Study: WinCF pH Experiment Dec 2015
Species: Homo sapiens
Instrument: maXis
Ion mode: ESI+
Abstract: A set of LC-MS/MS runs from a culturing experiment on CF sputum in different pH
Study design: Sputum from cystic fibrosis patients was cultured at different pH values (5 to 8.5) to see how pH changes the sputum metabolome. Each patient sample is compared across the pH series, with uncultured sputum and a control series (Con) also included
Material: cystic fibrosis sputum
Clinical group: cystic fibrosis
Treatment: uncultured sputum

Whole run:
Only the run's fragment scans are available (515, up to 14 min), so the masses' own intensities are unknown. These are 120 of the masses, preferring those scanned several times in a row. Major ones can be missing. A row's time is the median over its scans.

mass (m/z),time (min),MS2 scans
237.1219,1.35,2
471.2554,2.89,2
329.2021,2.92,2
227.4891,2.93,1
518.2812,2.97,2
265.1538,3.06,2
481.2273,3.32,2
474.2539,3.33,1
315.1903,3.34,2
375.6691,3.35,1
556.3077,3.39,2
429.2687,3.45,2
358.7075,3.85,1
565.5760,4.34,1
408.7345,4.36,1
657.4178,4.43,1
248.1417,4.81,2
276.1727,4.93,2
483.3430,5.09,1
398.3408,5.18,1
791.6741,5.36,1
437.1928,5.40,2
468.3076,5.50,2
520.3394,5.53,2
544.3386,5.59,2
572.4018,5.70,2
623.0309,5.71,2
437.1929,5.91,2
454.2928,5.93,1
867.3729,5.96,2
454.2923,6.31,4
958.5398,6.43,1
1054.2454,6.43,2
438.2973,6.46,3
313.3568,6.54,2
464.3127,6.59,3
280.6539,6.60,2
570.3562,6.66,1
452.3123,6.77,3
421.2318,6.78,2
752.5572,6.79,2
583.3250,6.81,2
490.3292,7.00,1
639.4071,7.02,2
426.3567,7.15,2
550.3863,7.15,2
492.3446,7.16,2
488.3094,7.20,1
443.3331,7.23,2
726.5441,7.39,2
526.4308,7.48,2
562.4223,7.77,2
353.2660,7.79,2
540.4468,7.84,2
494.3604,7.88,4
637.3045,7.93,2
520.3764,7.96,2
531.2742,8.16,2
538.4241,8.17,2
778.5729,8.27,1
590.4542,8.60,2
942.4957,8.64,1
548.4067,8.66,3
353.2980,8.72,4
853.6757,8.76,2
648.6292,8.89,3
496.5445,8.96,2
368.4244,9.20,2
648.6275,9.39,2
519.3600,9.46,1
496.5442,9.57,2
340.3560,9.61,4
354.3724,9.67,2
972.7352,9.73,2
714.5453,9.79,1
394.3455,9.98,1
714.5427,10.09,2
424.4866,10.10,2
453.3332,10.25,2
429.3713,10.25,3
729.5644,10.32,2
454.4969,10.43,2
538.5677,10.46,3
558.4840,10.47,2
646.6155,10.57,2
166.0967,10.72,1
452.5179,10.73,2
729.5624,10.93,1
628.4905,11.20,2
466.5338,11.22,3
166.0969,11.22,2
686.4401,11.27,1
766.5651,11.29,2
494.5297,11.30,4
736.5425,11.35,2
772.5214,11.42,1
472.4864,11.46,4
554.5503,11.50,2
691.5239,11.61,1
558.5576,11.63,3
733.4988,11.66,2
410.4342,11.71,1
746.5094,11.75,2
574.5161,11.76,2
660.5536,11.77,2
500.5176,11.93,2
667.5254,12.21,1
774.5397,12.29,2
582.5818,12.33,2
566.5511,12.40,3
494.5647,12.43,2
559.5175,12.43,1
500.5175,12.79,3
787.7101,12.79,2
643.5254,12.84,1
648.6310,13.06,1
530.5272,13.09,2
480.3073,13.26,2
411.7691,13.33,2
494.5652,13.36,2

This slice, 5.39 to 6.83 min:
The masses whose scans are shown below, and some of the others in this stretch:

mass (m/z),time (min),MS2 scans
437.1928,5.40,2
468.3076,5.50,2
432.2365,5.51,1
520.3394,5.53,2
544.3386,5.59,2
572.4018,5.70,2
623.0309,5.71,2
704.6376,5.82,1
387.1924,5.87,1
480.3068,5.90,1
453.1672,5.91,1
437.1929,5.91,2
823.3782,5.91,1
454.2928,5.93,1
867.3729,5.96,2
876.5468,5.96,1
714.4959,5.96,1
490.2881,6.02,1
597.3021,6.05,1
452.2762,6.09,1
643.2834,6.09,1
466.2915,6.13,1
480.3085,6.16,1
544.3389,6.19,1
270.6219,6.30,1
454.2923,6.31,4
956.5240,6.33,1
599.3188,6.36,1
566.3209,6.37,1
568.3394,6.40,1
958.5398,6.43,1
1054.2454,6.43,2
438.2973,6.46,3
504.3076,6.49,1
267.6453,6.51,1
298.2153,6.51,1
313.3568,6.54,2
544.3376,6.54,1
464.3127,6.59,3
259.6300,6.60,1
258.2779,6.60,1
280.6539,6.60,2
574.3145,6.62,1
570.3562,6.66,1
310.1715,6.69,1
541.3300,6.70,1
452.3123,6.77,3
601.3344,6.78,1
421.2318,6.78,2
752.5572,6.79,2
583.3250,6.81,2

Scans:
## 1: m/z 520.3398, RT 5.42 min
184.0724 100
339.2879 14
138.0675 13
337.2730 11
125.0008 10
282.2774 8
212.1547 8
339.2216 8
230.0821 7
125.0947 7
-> Tentative composition C26H51NO7P+. This scan alone may not settle the call. (p = 0.66)

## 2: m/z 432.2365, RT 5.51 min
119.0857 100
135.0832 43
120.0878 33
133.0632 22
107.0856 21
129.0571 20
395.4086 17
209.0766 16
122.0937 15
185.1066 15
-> Tentative composition C24H34NO6+.

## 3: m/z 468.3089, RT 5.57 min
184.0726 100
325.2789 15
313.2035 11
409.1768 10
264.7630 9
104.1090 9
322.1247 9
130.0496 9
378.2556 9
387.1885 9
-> Tentative composition C22H47NO7P+. This scan alone may not settle the call. (p = 0.67)

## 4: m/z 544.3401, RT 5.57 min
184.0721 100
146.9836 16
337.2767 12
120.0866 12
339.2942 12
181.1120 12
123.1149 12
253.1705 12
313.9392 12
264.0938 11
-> Tentative composition C28H51NO7P+. This scan alone may not settle the call. (p = 0.80)

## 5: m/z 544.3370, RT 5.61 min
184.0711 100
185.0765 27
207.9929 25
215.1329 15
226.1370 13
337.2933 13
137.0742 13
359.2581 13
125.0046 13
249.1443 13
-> Tentative composition C28H51NO7P+. This scan alone may not settle the call.

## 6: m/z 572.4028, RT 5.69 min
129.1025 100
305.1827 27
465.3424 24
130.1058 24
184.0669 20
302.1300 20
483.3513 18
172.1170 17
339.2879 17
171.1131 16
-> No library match. No formula scored well. Fragments with one fitting formula: 129.1025 C6H13N2O+.

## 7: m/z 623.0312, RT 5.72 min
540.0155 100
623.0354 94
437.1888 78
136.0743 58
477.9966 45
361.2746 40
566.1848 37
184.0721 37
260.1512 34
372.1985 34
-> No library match. No formula scored well.

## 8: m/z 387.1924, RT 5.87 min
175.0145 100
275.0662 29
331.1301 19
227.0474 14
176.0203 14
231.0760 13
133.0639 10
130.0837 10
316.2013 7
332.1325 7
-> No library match. No formula scored well. Mass differences fit C4H8 to 331.1301.

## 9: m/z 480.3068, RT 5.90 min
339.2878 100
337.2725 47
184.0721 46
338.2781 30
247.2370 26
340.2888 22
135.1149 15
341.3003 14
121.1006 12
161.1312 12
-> Tentative composition C23H47NO7P+. (p = 0.82) Class: Glycerophospholipids.

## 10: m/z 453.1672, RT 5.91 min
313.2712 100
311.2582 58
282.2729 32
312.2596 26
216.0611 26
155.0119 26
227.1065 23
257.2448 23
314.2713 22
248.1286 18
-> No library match. No formula scored well.

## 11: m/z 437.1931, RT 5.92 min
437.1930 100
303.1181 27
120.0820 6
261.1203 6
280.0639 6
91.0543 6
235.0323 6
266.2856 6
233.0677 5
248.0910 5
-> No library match. No formula scored well. Fragments with one fitting formula: 91.0543 C7H7+. Often a marker: 91.0543 (benzyl or tropylium); isomers are possible.

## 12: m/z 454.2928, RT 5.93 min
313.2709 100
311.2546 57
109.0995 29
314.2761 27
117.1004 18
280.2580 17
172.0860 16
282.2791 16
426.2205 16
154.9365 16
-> Level 3: LPE 16:0 | C21H44NO7P | [M+H]+.

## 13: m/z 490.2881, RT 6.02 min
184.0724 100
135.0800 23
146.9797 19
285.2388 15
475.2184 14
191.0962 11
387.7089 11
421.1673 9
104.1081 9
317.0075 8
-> Tentative composition C22H46NNaO7P+. (p = 0.58) Class: Glycerophospholipids.

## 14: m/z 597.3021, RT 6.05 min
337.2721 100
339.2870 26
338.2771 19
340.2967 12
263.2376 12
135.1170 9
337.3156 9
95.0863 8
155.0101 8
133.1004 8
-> Tentatively the lipid LPI 18:2 (C27H49O12P, [M+H]+). (p = 0.58)

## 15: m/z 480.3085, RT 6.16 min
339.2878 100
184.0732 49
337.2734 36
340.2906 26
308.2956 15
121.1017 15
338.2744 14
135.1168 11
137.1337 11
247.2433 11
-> Tentative composition C23H47NO7P+. (p = 0.60) Class: Glycerophospholipids.

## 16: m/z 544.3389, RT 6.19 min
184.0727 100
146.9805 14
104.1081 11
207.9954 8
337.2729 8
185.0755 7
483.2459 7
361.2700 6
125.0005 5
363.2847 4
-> Tentatively the lipid LPC 20:4 (C28H50NO7P, [M+H]+). (p = 0.58)

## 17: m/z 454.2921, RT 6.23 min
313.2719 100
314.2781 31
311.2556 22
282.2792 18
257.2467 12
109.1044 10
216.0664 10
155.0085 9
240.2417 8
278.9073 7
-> lysophosphatidylethanolamine; LPE 16:0; C21H44NO7P; [M+H]+.

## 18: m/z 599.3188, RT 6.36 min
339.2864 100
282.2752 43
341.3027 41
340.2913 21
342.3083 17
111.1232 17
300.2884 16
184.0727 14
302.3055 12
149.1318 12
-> Tentatively the lipid LPI 18:1 (C27H51O12P, [M+H]+). This scan alone may not settle the call. (p = 0.68)

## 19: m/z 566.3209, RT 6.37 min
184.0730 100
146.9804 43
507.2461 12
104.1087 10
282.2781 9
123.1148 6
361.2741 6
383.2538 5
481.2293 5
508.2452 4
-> The ion is C28H50NNaO7P+. (p = 1.00) Class: Glycerophospholipids.

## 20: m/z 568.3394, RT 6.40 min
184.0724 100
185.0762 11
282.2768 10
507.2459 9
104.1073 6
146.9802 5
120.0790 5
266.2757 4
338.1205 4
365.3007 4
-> Tentatively the lipid LPC 22:6 (C30H50NO7P, [M+H]+). (p = 0.58)

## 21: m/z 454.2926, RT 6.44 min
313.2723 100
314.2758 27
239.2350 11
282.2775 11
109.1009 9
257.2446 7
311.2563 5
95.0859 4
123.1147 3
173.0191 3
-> Fragments are those of a lysophosphatidylethanolamine. Mass fits LPE 16:0, C21H44NO7P, as [M+H]+. The spectrum gives chain length, not branching or attachment site.

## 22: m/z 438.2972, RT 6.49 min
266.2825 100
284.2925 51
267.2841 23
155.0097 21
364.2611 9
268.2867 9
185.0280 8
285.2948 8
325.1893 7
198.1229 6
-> Tentatively the lipid LPE O-16:1 (C21H44NO6P, [M+H]+). (p = 0.58)

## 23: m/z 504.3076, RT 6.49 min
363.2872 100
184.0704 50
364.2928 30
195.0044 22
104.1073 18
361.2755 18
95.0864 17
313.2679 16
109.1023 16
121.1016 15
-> Tentative composition C25H47NO7P+. (p = 0.88) Class: Glycerophospholipids. This scan alone may not settle the call.

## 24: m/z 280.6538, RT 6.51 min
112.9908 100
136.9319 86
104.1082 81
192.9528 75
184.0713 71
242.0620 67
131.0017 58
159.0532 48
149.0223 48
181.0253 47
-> Likely inorganic or metal-containing ion. This scan alone may not settle the call. (p = 0.70)

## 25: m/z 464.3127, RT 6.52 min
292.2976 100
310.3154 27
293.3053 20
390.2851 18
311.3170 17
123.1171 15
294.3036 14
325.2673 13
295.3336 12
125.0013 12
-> Tentative composition C23H47NO6P+. (p = 0.63) Class: Glycerophospholipids.

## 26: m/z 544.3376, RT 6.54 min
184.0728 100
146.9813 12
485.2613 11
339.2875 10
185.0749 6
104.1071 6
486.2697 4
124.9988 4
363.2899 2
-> The ion is C26H52NNaO7P+. (p = 0.95) Class: Glycerophospholipids.

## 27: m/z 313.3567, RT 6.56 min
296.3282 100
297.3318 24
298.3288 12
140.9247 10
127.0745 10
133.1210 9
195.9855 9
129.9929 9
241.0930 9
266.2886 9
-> Tentative composition C20H45N2+. (p = 0.81) Class: Organonitrogen compounds.

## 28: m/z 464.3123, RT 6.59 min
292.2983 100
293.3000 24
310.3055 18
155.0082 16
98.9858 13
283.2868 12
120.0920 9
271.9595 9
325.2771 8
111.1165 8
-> Tentatively the lipid LPE O-18:2 (C23H46NO6P, [M+H]+). (p = 0.58)

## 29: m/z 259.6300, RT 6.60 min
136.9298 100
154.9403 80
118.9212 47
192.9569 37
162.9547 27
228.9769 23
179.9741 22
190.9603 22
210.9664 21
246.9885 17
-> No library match. No formula scored well.

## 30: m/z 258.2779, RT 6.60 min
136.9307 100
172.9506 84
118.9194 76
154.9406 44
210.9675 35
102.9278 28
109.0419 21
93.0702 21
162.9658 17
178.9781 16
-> Tentative composition C16H36NO+. Some main peaks are unassigned, so the spectrum may be mixed.

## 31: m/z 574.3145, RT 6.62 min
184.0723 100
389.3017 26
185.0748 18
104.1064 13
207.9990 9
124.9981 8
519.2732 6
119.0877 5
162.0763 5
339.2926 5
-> Tentatively the lipid LPS 22:4 (C28H48NO9P, [M+H]+). This spectrum alone may not be enough to confirm it. (p = 0.55)

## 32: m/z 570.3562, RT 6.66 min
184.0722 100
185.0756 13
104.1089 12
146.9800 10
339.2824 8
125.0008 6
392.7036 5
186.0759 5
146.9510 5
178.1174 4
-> Tentative composition C30H53NO7P+. This scan alone may not settle the call. (p = 0.68)

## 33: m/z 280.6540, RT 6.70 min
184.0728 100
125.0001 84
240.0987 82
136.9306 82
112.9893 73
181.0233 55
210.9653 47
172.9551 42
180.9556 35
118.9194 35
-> Likely inorganic or metal-containing ion. This scan alone may not settle the call. (p = 0.78)

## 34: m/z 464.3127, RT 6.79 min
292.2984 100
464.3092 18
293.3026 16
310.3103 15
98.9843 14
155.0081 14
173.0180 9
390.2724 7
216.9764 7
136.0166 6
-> Probably LPE O-18:2, C23H46NO6P, as [M+H]+. (p = 0.75)

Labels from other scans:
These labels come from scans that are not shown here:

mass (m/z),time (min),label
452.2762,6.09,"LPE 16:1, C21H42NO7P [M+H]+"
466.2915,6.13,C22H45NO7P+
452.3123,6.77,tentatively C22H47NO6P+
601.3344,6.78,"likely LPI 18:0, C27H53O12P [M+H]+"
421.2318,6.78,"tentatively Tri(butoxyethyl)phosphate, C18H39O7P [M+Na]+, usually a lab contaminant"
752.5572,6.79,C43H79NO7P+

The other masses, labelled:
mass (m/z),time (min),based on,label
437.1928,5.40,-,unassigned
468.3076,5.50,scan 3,tentatively C22H47NO7P+
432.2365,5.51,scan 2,tentatively C24H34NO6+
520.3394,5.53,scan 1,tentatively C26H51NO7P+
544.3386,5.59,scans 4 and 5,tentatively C28H51NO7P+
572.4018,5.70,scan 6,unassigned
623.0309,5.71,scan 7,unassigned
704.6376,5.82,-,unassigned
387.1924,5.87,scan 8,unassigned
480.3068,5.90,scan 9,tentatively C23H47NO7P+
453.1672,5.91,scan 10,unassigned
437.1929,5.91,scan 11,unassigned
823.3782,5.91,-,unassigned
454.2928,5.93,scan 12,"LPE 16:0, C21H44NO7P [M+H]+"
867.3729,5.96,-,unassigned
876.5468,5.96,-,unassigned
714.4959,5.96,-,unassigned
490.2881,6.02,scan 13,tentatively C22H46NNaO7P+
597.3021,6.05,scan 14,"tentatively LPI 18:2, C27H49O12P [M+H]+"
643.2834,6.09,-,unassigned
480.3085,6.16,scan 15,tentatively C23H47NO7P+
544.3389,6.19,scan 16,"tentatively LPC 20:4, C28H50NO7P [M+H]+"
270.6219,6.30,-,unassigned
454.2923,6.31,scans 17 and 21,"LPE 16:0, C21H44NO7P [M+H]+"
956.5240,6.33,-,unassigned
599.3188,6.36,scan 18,"tentatively LPI 18:1, C27H51O12P [M+H]+"
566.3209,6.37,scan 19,C28H50NNaO7P+
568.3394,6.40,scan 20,"tentatively LPC 22:6, C30H50NO7P [M+H]+"
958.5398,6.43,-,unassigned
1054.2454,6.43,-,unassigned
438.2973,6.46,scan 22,"tentatively LPE O-16:1, C21H44NO6P [M+H]+"
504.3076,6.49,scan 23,tentatively C25H47NO7P+
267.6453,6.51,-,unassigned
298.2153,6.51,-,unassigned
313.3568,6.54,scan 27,tentatively C20H45N2+
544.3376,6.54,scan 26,C26H52NNaO7P+
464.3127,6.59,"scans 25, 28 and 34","likely LPE O-18:2, C23H46NO6P [M+H]+"
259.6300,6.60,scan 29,unassigned
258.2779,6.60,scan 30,tentatively C16H36NO+ (the spectrum may be mixed)
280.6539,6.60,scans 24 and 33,probably an inorganic or metal-containing ion
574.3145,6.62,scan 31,"tentatively LPS 22:4, C28H48NO9P [M+H]+"
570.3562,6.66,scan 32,tentatively C30H53NO7P+
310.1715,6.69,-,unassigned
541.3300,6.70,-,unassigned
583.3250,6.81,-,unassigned